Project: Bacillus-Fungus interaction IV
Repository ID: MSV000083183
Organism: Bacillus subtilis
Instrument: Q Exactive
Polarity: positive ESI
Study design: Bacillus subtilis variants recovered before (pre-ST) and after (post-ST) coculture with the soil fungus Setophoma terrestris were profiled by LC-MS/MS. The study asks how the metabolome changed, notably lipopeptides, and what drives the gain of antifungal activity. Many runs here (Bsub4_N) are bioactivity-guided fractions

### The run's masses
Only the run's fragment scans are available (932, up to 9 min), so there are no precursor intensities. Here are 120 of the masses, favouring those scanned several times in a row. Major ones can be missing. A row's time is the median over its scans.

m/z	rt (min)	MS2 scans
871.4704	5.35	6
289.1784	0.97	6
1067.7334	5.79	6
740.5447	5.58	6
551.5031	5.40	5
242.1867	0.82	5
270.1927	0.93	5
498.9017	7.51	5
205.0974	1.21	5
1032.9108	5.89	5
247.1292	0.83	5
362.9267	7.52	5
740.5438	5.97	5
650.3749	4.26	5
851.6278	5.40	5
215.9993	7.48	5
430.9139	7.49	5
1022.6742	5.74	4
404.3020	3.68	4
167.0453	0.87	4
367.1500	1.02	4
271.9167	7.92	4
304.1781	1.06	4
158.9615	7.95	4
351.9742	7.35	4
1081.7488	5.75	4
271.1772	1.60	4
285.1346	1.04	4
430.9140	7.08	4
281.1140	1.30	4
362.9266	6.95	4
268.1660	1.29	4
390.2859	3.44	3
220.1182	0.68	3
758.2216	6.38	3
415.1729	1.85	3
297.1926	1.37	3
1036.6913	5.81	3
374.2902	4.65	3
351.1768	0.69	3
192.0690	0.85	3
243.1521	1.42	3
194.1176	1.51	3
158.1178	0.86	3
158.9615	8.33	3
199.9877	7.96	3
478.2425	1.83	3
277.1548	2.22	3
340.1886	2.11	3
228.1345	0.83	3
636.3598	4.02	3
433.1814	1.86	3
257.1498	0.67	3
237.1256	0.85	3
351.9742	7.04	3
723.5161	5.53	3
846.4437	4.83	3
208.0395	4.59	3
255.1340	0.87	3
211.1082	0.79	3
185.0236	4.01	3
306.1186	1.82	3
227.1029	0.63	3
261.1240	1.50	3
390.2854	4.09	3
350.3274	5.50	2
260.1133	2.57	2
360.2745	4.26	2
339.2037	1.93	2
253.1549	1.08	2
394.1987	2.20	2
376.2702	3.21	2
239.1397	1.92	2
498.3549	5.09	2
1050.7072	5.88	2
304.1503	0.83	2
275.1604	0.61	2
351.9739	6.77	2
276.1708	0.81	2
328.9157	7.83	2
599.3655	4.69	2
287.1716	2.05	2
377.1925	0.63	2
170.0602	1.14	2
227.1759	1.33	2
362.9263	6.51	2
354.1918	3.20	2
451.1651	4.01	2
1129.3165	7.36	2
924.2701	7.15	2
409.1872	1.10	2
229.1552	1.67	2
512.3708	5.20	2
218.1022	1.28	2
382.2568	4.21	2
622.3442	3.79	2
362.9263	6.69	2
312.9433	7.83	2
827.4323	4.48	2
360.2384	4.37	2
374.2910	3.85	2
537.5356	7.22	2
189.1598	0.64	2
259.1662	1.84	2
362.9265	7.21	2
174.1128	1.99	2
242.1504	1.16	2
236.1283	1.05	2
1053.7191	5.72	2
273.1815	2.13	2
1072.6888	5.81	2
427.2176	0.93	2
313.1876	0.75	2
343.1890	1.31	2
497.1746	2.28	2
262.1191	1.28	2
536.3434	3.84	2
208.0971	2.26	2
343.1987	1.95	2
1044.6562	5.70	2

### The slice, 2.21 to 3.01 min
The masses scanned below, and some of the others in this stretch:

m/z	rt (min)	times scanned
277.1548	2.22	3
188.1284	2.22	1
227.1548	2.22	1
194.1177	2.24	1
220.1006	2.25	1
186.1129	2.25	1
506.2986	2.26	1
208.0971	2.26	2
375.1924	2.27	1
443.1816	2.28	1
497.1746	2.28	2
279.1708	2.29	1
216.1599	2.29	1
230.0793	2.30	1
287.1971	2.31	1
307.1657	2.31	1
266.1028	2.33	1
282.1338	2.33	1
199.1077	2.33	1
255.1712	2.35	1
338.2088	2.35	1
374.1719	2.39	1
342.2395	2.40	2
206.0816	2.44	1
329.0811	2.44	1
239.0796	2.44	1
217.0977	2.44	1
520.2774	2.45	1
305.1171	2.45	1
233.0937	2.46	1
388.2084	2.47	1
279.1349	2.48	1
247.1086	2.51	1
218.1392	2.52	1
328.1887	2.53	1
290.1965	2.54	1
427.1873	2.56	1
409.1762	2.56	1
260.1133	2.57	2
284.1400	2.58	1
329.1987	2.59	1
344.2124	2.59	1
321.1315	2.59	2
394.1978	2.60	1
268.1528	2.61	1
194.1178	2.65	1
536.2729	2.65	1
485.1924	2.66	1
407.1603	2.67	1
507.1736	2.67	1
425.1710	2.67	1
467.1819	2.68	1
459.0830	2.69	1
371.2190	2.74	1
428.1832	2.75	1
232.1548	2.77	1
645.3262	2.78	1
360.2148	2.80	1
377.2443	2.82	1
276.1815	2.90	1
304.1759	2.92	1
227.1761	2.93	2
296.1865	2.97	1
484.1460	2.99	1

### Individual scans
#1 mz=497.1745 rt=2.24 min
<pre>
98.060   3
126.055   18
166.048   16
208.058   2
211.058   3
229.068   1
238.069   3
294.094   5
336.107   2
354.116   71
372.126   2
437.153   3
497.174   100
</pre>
Likely formula C20H30N2O11 ([M+Na]+, ion C20H30N2NaO11+).
Assigned peaks: m/z 98.060 C5H8NO+; m/z 126.055 C6H8NO2+; m/z 166.048 C6H9NNaO3+; m/z 238.069 C9H13NNaO5+; m/z 294.094 C12H17NNaO6+; m/z 354.116 C14H21NNaO8+; m/z 437.153 C18H26N2NaO9+ (C2H4O2 lost); m/z 497.174 precursor

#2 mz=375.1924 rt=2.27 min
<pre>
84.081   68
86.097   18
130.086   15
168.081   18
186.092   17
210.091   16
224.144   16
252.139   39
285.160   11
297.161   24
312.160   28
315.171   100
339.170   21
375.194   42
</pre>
Likely formula C20H26N2O5 ([M+H]+, ion C20H27N2O5+).
Assigned peaks: m/z 84.081 C5H10N+; m/z 86.097 C5H12N+; m/z 130.086 C6H12NO2+; m/z 168.081 C12H10N+; m/z 186.092 C12H12NO+; m/z 210.091 C14H12NO+; m/z 224.144 C16H18N+; m/z 252.139 C17H18NO+; m/z 285.160 C17H21N2O2+ (C3H6O3 lost); m/z 297.161 C18H21N2O2+ (C2H6O3 lost); m/z 312.160 C19H22NO3+ (CH5NO2 lost); m/z 315.171 C18H23N2O3+ (C2H4O2 lost); m/z 339.170 C20H23N2O3+ (2 H2O lost); m/z 375.194 precursor

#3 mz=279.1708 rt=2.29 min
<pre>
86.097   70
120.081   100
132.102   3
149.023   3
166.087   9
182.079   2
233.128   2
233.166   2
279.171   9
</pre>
[M+H]+ of C15H22N2O3; a weak lead is H-Phe-Leu-OH, CC(C)CC(NC(=O)C(N)Cc1ccccc1)C(=O)O or something close to it. Likely class: Carboxylic acids and derivatives.
Assigned peaks: m/z 86.097 C5H12N+; m/z 120.081 C8H10N+; m/z 166.087 C9H12NO2+; m/z 279.171 precursor

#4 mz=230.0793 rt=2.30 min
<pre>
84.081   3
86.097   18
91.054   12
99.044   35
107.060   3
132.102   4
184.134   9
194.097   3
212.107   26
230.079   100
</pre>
Composition C11H13NNaO3+; not identified further. A better scan would help confirm this.

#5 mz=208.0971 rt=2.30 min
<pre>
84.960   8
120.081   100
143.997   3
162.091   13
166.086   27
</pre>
[M+H]+ of N-acetylphenylalanine (C11H13NO3); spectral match. CC(=O)NC(Cc1ccccc1)C(=O)O. Compound class: Organic acids and derivatives > Carboxylic acids and derivatives.
Assigned peaks: m/z 120.081 C8H10N+ phenylalanine immonium; m/z 162.091 C10H12NO+ (CH2O2 lost); m/z 166.086 C9H12NO2+ (C2H2O lost)

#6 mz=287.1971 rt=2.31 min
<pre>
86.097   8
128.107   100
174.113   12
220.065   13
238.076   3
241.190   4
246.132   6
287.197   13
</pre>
Likely formula C14H26N2O4 ([M+H]+, ion C14H27N2O4+). Likely class: Carboxylic acids and derivatives.
Assigned peaks: m/z 86.097 C5H12N+; m/z 128.107 C7H14NO+; m/z 174.113 C8H16NO3+; m/z 287.197 precursor

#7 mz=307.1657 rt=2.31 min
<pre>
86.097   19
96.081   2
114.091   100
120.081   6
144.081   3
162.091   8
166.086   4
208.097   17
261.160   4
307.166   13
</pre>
Likely formula C16H22N2O4 ([M+H]+, ion C16H23N2O4+). Likely class: Carboxylic acids and derivatives.
Assigned peaks: m/z 86.097 C5H12N+; m/z 114.091 C6H12NO+; m/z 120.081 C8H10N+; m/z 162.091 C10H12NO+; m/z 166.086 C9H12NO2+; m/z 208.097 C11H14NO3+ (C5H9NO lost); m/z 261.160 C15H21N2O2+ (CH2O2 lost); m/z 307.166 precursor
Possible structures for C16H22N2O4 [M+H]+ (probability): 0.07 Acetyl-valyl-phenylalanine, CC(=O)NC(C(=O)NC(Cc1ccccc1)C(=O)O)C(C)C; 0.06 acetyl-phenylalanylvaline, CC(=O)NC(Cc1ccccc1)C(=O)NC(C(=O)O)C(C)C; 0.87 other

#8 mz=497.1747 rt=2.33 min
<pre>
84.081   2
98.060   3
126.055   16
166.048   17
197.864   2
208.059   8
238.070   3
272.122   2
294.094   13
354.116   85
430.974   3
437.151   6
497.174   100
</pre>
Likely formula C20H30N2O11 ([M+Na]+, ion C20H30N2NaO11+).
Assigned peaks: m/z 126.055 C6H8NO2+; m/z 166.048 C6H9NNaO3+; m/z 208.059 C8H11NNaO4+; m/z 294.094 C12H17NNaO6+; m/z 354.116 C14H21NNaO8+; m/z 437.151 C18H26N2NaO9+ (C2H4O2 lost); m/z 497.174 precursor

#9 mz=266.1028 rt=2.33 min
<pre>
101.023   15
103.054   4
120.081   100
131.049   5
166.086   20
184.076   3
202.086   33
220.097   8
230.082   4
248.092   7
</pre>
[M+H]+ of C13H15NO5, probably N-succinyl-phenylalanine, O=C(O)CCC(=O)NC(Cc1ccccc1)C(=O)O. Likely class: Carboxylic acids and derivatives.
Assigned peaks: m/z 101.023 C4H5O3+ (*C(=O)CCC(=O)O); m/z 103.054 C8H7+; m/z 120.081 C8H10N+ phenylalanine immonium; m/z 131.049 C9H7O+; m/z 166.086 C9H12NO2+ (*NC(Cc1ccccc1)C(=O)O); m/z 202.086 C12H12NO2+ (CH2O2 + H2O lost); m/z 220.097 C12H14NO3+ (CH2O2 lost); m/z 230.082 C13H12NO3+ (2 H2O lost); m/z 248.092 C13H14NO4+ (H2O lost)
Possible structures for C13H15NO5 [M+H]+ (probability): 0.74 N-succinyl-phenylalanine, O=C(O)CCC(=O)NC(Cc1ccccc1)C(=O)O; 0.26 other

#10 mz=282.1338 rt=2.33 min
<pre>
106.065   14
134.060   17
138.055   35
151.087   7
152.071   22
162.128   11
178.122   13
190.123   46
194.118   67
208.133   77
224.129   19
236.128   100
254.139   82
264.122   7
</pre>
Likely formula C14H19NO5 ([M+H]+, ion C14H20NO5+). Likely class: Carboxylic acids and derivatives.
Assigned peaks: m/z 106.065 C7H8N+; m/z 134.060 C8H8NO+; m/z 138.055 C7H8NO2+; m/z 152.071 C8H10NO2+; m/z 162.128 C11H16N+; m/z 178.122 C11H16NO+; m/z 190.123 C12H16NO+ (C2H4O4 lost); m/z 194.118 C11H16NO2+ (C3H4O3 lost); m/z 208.133 C12H18NO2+ (C2H2O3 lost); m/z 224.129 C12H18NO3+ (C2H2O2 lost); m/z 236.128 C13H18NO3+ (CH2O2 lost); m/z 254.139 C13H20NO4+ (CO lost); m/z 264.122 C14H18NO4+ (H2O lost)

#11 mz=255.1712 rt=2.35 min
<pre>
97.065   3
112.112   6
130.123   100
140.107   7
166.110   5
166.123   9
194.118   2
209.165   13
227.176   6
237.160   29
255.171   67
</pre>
Likely formula C13H22N2O3 ([M+H]+, ion C13H23N2O3+). Likely class: Carboxylic acids and derivatives.
Assigned peaks: m/z 112.112 C7H14N+; m/z 130.123 C7H16NO+; m/z 140.107 C8H14NO+; m/z 166.123 C10H16NO+ (C3H7NO2 lost); m/z 209.165 C12H21N2O+ (CH2O2 lost); m/z 227.176 C12H23N2O2+ (CO lost); m/z 237.160 C13H21N2O2+ (H2O lost); m/z 255.171 precursor

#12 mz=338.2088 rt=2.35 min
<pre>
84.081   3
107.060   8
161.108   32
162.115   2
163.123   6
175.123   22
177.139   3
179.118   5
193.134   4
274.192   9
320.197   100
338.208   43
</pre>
Likely formula C17H27N3O4 ([M+H]+, ion C17H28N3O4+). Likely class: Carboxylic acids and derivatives.
Assigned peaks: m/z 107.060 C6H7N2+; m/z 161.108 C10H13N2+; m/z 163.123 C10H15N2+; m/z 175.123 C11H15N2+; m/z 179.118 C10H15N2O+; m/z 193.134 C11H17N2O+; m/z 274.192 C16H24N3O+ (CH2O2 + H2O lost); m/z 320.197 C17H26N3O3+ (H2O lost); m/z 338.208 precursor

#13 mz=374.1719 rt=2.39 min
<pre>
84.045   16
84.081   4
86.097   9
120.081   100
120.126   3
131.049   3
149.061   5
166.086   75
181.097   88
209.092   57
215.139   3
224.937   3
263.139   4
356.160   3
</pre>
Likely formula C19H23N3O5 ([M+H]+, ion C19H24N3O5+).
Assigned peaks: m/z 84.045 C4H6NO+; m/z 84.081 C5H10N+; m/z 86.097 C5H12N+; m/z 120.081 C8H10N+; m/z 166.086 C9H12NO2+; m/z 181.097 C9H13N2O2+; m/z 209.092 C10H13N2O3+; m/z 263.139 C14H19N2O3+
Possible structures for C19H23N3O5 [M+H]+ (probability): 0.12 O=C1CCC(C(=O)N2CCCC2C(=O)NC(Cc2ccccc2)C(=O)O)N1 (in silico); 0.05 O=C1CCC(C(=O)NC(Cc2ccccc2)C(=O)N2CCCC2C(=O)O)N1; 0.83 other

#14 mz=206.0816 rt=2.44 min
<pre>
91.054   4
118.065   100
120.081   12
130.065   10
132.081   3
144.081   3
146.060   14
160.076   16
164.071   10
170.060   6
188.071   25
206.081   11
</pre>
Tentative: Indolelactic acid (C11H11NO3, [M+H]+), O=C(O)C(O)Cc1c[nH]c2ccccc12, or a close isomer. Compound class: Organoheterocyclic compounds > Indoles and derivatives.
Assigned peaks: m/z 118.065 C8H8N+ (C3H4O3 lost); m/z 130.065 C9H8N+ (C2H4O3 lost); m/z 132.081 C9H10N+ (C2H2O3 lost); m/z 144.081 C10H10N+ (CH2O3 lost); m/z 146.060 C9H8NO+ (C2H4O2 lost); m/z 160.076 C10H10NO+ (CH2O2 lost); m/z 170.060 C11H8NO+ (2 H2O lost); m/z 188.071 C11H10NO2+ (H2O lost); m/z 206.081 precursor

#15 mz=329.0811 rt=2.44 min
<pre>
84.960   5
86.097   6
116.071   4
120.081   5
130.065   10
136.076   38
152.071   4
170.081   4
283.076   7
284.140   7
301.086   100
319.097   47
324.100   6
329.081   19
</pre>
Precursor loses CO to 301.086. By mass alone: 136.076 C8H10NO+, 130.065 C9H8N+, 120.081 C8H10N+, 86.097 C5H12N+. Commonly read as 136.076 (tyrosine immonium), though other structures fit.

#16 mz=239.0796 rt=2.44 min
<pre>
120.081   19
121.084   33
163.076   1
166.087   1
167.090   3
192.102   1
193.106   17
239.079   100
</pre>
Composition C12H12N2NaO2+; not identified further. This ion alone may not settle the call.

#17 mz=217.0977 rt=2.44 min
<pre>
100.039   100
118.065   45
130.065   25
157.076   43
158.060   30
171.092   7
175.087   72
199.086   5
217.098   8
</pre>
[M+H]+ of C12H12N2O2, probably N-Acetyl-beta-oxotryptamine, CC(=O)NCC(=O)c1c[nH]c2ccccc12. Likely class: Indoles and derivatives.
Assigned peaks: m/z 100.039 C4H6NO2+ (*C(=O)CNC(C)=O); m/z 118.065 C8H8N+ (*c1c[nH]c2ccccc12); m/z 130.065 C9H8N+ indolylmethyl (quinolinium); m/z 157.076 C10H9N2+ (C2H4O2 lost); m/z 158.060 C10H8NO+ (*CC(=O)c1c[nH]c2ccccc12); m/z 171.092 C11H11N2+ (CH2O2 lost); m/z 175.087 C10H11N2O+ (C2H2O lost); m/z 199.086 C12H11N2O+ (H2O lost); m/z 217.098 precursor
Possible structures for C12H12N2O2 [M+H]+ (probability): 0.71 N-Acetyl-beta-oxotryptamine, CC(=O)NCC(=O)c1c[nH]c2ccccc12; 0.04 N-[(1S)-1-(1H-indol-3-yl)-2-oxoethyl]acetamide, CC(=O)NC(C=O)c1c[nH]c2ccccc12; 0.25 other

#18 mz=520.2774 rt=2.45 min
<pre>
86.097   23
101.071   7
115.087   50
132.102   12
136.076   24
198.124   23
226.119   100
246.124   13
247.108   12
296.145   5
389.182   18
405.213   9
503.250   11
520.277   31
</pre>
Likely formula C25H37N5O7 ([M+H]+, ion C25H38N5O7+). Likely class: Polypeptides.
Assigned peaks: m/z 86.097 C5H12N+; m/z 101.071 C4H9N2O+; m/z 115.087 C5H11N2O+; m/z 132.102 C6H14NO2+; m/z 136.076 C8H10NO+; m/z 198.124 C9H16N3O2+; m/z 226.119 C10H16N3O3+; m/z 246.124 C13H16N3O2+; m/z 247.108 C13H15N2O3+; m/z 389.182 C19H25N4O5+; m/z 405.213 C20H29N4O5+; m/z 503.250 C25H35N4O7+ (NH3 lost); m/z 520.277 precursor

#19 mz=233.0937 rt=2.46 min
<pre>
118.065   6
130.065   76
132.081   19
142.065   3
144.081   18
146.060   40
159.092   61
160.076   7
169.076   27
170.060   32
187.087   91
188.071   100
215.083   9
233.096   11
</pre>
[M+H]+ of C12H12N2O3; best candidate, uncertain: O=CNC(Cc1c[nH]c2ccccc12)C(=O)O. Likely class: Carboxylic acids and derivatives.
Assigned peaks: m/z 118.065 C8H8N+; m/z 130.065 C9H8N+; m/z 132.081 C9H10N+; m/z 144.081 C10H10N+ (C2H3NO3 lost); m/z 146.060 C9H8NO+ (C3H5NO2 lost); m/z 159.092 C10H11N2+ (C2H2O3 lost); m/z 160.076 C10H10NO+ (C2H3NO2 lost); m/z 169.076 C11H9N2+ (CH2O2 + H2O lost); m/z 170.060 C11H8NO+ (CH5NO2 lost); m/z 187.087 C11H11N2O+ (CH2O2 lost); m/z 188.071 C11H10NO2+ (CH3NO lost); m/z 215.083 C12H11N2O2+ (H2O lost)
Possible structures for C12H12N2O3 [M+H]+ (probability): 0.54 O=CNC(Cc1c[nH]c2ccccc12)C(=O)O; 0.46 other

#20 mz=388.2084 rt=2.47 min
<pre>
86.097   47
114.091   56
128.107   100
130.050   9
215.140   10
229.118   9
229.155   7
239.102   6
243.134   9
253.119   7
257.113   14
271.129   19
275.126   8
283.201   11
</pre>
Likely formula C17H29N3O7 ([M+H]+, ion C17H30N3O7+).
Assigned peaks: m/z 86.097 C5H12N+; m/z 114.091 C6H12NO+; m/z 128.107 C7H14NO+; m/z 130.050 C5H8NO3+; m/z 215.140 C10H19N2O3+; m/z 229.118 C10H17N2O4+; m/z 229.155 C11H21N2O3+; m/z 239.102 C11H15N2O4+; m/z 243.134 C11H19N2O4+; m/z 253.119 C12H17N2O4+; m/z 257.113 C11H17N2O5+; m/z 271.129 C12H19N2O5+; m/z 283.201 C15H27N2O3+

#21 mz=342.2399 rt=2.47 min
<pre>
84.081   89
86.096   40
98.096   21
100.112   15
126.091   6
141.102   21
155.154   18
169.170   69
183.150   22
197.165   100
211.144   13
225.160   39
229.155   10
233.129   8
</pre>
Likely diprotin A, CCC(C)C(N)C(=O)N1CCCC1C(=O)NC(C(=O)O)C(C)CC or a close isomer (C17H31N3O4, [M+H]+). A better scan would help confirm this.
Assigned peaks: m/z 84.081 C5H10N+; m/z 86.096 C5H12N+; m/z 98.096 C6H12N+; m/z 100.112 C6H14N+; m/z 126.091 C7H12NO+; m/z 141.102 C7H13N2O+; m/z 155.154 C9H19N2+; m/z 169.170 C10H21N2+; m/z 183.150 C10H19N2O+; m/z 197.165 C11H21N2O+; m/z 211.144 C11H19N2O2+; m/z 225.160 C12H21N2O2+; m/z 229.155 C11H21N2O3+
Possible structures for C17H31N3O4 [M+H]+ (probability): 0.14 diprotin A, CCC(C)C(N)C(=O)N1CCCC1C(=O)NC(C(=O)O)C(C)CC; 0.05 Leu-Pro-Ile, CCC(C)C(NC(=O)C1CCCN1C(=O)C(N)CC(C)C)C(=O)O; 0.04 Ile-Pro-Leu, CCC(C)C(N)C(=O)N1CCCC1C(=O)NC(CC(C)C)C(=O)O; 0.04 Leu-Pro-Leu, CC(C)CC(N)C(=O)N1CCCC1C(=O)NC(CC(C)C)C(=O)O; 0.73 other

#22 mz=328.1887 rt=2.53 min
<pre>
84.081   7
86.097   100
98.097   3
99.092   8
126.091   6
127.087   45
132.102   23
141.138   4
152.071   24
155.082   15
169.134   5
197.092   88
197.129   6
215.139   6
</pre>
Likely formula C15H25N3O5 ([M+H]+, ion C15H26N3O5+). Likely class: Carboxylic acids and derivatives.
Assigned peaks: m/z 84.081 C5H10N+; m/z 86.097 C5H12N+; m/z 99.092 C5H11N2+; m/z 126.091 C7H12NO+; m/z 127.087 C6H11N2O+; m/z 132.102 C6H14NO2+; m/z 152.071 C8H10NO2+; m/z 155.082 C7H11N2O2+; m/z 169.134 C9H17N2O+; m/z 197.092 C9H13N2O3+; m/z 197.129 C10H17N2O2+; m/z 215.139 C10H19N2O3+
Possible structures for C15H25N3O5 [M+H]+ (probability): 0.13 CC(C)CC(NC(=O)CC1N=C(O)C(C(C)C)N=C1O)C(=O)O (in silico); 0.87 other

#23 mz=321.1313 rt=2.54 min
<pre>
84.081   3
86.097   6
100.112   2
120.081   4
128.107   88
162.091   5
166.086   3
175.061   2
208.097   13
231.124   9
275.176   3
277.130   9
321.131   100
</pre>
Composition C15H22NaO6+; not identified further. This ion alone may not settle the call. Much of the strong signal is not assigned to this ion.

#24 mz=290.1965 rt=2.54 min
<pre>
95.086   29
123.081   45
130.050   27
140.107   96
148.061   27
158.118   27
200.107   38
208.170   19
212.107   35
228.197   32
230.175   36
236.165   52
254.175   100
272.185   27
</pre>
Likely formula C14H27NO5 ([M+H]+, ion C14H28NO5+).
Assigned peaks: m/z 95.086 C7H11+; m/z 123.081 C8H11O+; m/z 130.050 C5H8NO3+; m/z 140.107 C8H14NO+; m/z 148.061 C5H10NO4+; m/z 158.118 C8H16NO2+; m/z 208.170 C13H22NO+; m/z 228.197 C13H26NO2+ (CH2O3 lost); m/z 230.175 C12H24NO3+ (C2H4O2 lost); m/z 236.165 C14H22NO2+ (3 H2O lost); m/z 254.175 C14H24NO3+ (2 H2O lost); m/z 272.185 C14H26NO4+ (H2O lost)

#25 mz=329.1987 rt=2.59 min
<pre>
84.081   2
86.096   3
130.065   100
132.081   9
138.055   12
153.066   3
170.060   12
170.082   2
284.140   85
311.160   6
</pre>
Tentative formulas, best first: C18H25N4O2+ 0.22. Precursor loses C2H7N to 284.140. By mass alone: 138.055 C7H8NO2+, 132.081 C9H10N+, 130.065 C9H8N+. Commonly read as 130.065 (indole methylene), though other structures fit.

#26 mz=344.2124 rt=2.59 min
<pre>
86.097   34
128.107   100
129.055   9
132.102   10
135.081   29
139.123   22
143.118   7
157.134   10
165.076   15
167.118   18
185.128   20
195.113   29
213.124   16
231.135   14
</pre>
By mass alone: 157.134 C8H17N2O+, 143.118 C7H15N2O+, 139.123 C8H15N2+, 135.081 C9H11O+, 129.055 C6H9O3+, 128.107 C7H14NO+, 86.097 C5H12N+. Commonly read as 86.097 (leucine or isoleucine immonium), though other structures fit.

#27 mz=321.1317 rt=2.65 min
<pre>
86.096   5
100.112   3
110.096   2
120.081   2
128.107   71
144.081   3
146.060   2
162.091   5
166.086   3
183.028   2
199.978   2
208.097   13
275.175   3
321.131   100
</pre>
Composition C15H22NaO6+; not identified further. This ion alone may not settle the call.

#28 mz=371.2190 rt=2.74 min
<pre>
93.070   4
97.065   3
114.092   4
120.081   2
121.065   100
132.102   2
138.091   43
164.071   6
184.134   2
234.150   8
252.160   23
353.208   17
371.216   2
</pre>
Tentative formulas, best first: C18H31N2O6+ 0.88. The first would be C18H30N2O6 as [M+H]+. Assuming C18H31N2O6+: assigned product ions: 353.208 C18H29N2O5+, 252.160 C14H22NO3+, 234.150 C14H20NO2+, 164.071 C9H10NO2+, 138.091 C8H12NO+, 121.065 C8H9O+. Precursor loses H2O to 353.208.

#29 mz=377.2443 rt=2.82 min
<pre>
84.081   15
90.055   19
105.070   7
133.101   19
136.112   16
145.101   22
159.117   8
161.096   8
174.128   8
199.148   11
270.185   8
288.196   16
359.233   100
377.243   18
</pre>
Likely formula C21H32N2O4 ([M+H]+, ion C21H33N2O4+).
Assigned peaks: m/z 84.081 C5H10N+; m/z 90.055 C3H8NO2+; m/z 105.070 C8H9+; m/z 133.101 C10H13+; m/z 136.112 C9H14N+; m/z 145.101 C11H13+; m/z 159.117 C12H15+; m/z 161.096 C11H13O+; m/z 174.128 C12H16N+; m/z 199.148 C15H19+; m/z 270.185 C18H24NO+; m/z 288.196 C18H26NO2+ (C3H7NO2 lost); m/z 359.233 C21H31N2O3+ (H2O lost); m/z 377.243 precursor

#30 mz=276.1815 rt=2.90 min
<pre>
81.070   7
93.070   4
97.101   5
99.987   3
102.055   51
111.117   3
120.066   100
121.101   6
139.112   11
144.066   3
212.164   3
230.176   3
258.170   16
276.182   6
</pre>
Likely formula C13H25NO5 ([M+H]+, ion C13H26NO5+). Likely class: Carboxylic acids and derivatives.
Assigned peaks: m/z 81.070 C6H9+; m/z 97.101 C7H13+; m/z 102.055 C4H8NO2+; m/z 120.066 C4H10NO3+; m/z 121.101 C9H13+; m/z 139.112 C9H15O+; m/z 258.170 C13H24NO4+ (H2O lost); m/z 276.182 precursor

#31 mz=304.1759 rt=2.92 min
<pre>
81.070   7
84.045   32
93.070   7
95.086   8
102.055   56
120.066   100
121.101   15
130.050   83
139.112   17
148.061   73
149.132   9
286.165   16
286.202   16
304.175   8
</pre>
Likely formula C14H25NO6 ([M+H]+, ion C14H26NO6+). Likely class: Carboxylic acids and derivatives.
Assigned peaks: m/z 81.070 C6H9+; m/z 84.045 C4H6NO+; m/z 93.070 C7H9+; m/z 95.086 C7H11+; m/z 102.055 C4H8NO2+; m/z 120.066 C4H10NO3+; m/z 121.101 C9H13+; m/z 130.050 C5H8NO3+; m/z 139.112 C9H15O+; m/z 148.061 C5H10NO4+; m/z 149.132 C11H17+; m/z 286.165 C14H24NO5+ (H2O lost); m/z 304.175 precursor

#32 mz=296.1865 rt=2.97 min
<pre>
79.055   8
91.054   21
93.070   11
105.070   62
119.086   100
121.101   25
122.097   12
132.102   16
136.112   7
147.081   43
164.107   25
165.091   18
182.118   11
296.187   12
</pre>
Composition C16H26NO4+; not identified further.
Assigned peaks: m/z 79.055 C6H7+; m/z 91.054 C7H7+; m/z 93.070 C7H9+; m/z 105.070 C8H9+; m/z 119.086 C9H11+; m/z 121.101 C9H13+; m/z 122.097 C8H12N+; m/z 132.102 C6H14NO2+; m/z 136.112 C9H14N+; m/z 147.081 C10H11O+; m/z 164.107 C10H14NO+; m/z 165.091 C10H13O2+; m/z 182.118 C10H16NO2+; m/z 296.187 precursor

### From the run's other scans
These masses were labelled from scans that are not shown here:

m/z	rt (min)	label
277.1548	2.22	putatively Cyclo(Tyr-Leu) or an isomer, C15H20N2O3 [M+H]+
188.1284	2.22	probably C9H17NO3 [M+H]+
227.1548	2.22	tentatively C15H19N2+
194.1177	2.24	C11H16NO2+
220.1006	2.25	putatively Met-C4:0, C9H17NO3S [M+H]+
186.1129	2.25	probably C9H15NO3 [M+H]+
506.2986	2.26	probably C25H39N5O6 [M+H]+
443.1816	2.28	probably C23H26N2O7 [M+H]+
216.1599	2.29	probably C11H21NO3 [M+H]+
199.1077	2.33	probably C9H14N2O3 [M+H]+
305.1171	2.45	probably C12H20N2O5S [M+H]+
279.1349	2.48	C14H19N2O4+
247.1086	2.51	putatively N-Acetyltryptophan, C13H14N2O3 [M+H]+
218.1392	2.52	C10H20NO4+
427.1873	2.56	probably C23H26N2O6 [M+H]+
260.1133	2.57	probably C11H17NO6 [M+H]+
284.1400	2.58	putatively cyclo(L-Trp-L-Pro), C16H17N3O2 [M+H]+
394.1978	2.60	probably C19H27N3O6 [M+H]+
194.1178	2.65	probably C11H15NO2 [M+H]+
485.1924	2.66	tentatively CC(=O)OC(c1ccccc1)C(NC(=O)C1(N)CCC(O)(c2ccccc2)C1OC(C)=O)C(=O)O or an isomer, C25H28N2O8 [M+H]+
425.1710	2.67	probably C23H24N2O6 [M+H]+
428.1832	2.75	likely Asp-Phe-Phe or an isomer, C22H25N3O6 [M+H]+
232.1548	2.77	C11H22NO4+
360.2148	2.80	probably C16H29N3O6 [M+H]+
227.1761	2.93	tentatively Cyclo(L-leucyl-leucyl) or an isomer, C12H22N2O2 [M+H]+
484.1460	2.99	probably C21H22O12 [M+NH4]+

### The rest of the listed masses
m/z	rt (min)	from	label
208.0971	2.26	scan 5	putatively N-acetylphenylalanine, C11H13NO3 [M+H]+
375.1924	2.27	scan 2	probably C20H26N2O5 [M+H]+
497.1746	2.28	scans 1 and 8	probably C20H30N2O11 [M+Na]+
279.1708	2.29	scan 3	tentatively H-Phe-Leu-OH or an isomer, C15H22N2O3 [M+H]+
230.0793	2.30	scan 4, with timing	probably [M+Na]+ of the molecule that gives 208.0971 (putatively N-acetylphenylalanine)
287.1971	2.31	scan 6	probably C14H26N2O4 [M+H]+
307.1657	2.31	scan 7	probably C16H22N2O4 [M+H]+
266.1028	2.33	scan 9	likely N-succinyl-phenylalanine, C13H15NO5 [M+H]+
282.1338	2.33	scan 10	probably C14H19NO5 [M+H]+
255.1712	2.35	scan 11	probably C13H22N2O3 [M+H]+
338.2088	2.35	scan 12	probably C17H27N3O4 [M+H]+
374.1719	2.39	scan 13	probably C19H23N3O5 [M+H]+
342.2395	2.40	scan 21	likely diprotin A or an isomer, C17H31N3O4 [M+H]+
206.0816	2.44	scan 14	tentatively Indolelactic acid or an isomer, C11H11NO3 [M+H]+
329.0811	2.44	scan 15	unassigned
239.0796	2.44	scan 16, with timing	probably [M+Na]+ of the molecule that gives 217.0977 (likely N-Acetyl-beta-oxotryptamine)
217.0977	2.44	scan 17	likely N-Acetyl-beta-oxotryptamine, C12H12N2O2 [M+H]+
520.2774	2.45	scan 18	probably C25H37N5O7 [M+H]+
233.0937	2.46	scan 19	tentatively O=CNC(Cc1c[nH]c2ccccc12)C(=O)O, C12H12N2O3 [M+H]+
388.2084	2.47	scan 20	probably C17H29N3O7 [M+H]+
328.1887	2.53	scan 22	probably C15H25N3O5 [M+H]+
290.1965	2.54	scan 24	probably C14H27NO5 [M+H]+
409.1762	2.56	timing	probably [M+H-H2O]+ of the molecule that gives 427.1873 (C23H26N2O6)
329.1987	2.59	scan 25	unassigned
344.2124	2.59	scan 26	unassigned
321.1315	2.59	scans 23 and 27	probably C15H22NaO6+ (the spectrum may be mixed)
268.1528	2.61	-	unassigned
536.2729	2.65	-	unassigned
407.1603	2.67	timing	probably [M+H-H2O]+ of the molecule that gives 425.1710 (C23H24N2O6)
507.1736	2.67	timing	probably [M+Na]+ of the molecule that gives 485.1924 (C25H28N2O8)
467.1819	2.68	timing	probably [M+H-H2O]+ of the molecule that gives 485.1924 (C25H28N2O8)
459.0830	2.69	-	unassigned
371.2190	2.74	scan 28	unassigned
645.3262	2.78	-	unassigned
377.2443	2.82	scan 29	probably C21H32N2O4 [M+H]+
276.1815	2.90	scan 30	probably C13H25NO5 [M+H]+
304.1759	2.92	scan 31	probably C14H25NO6 [M+H]+
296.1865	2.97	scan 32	C16H26NO4+

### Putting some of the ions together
- At 2.26 min, 2 masses probably come from one molecule, putatively N-acetylphenylalanine (C11H13NO3): 208.0971 [M+H]+ and 230.0793 [M+Na]+.
- At 2.44 min, 2 masses probably come from one molecule, likely N-Acetyl-beta-oxotryptamine (C12H12N2O2): 217.0977 [M+H]+ and 239.0796 [M+Na]+.
- At 2.56 min, 2 masses probably come from one molecule, C23H26N2O6: 427.1873 [M+H]+ and 409.1762 [M+H-H2O]+.
- At 2.66 min, 3 masses probably come from one molecule, tentatively CC(=O)OC(c1ccccc1)C(NC(=O)C1(N)CCC(O)(c2ccccc2)C1OC(C)=O)C(=O)O or an isomer (C25H28N2O8): 485.1924 [M+H]+, 507.1736 [M+Na]+ and 467.1819 [M+H-H2O]+.
- At 2.67 min, 2 masses probably come from one molecule, C23H24N2O6: 425.1710 [M+H]+ and 407.1603 [M+H-H2O]+.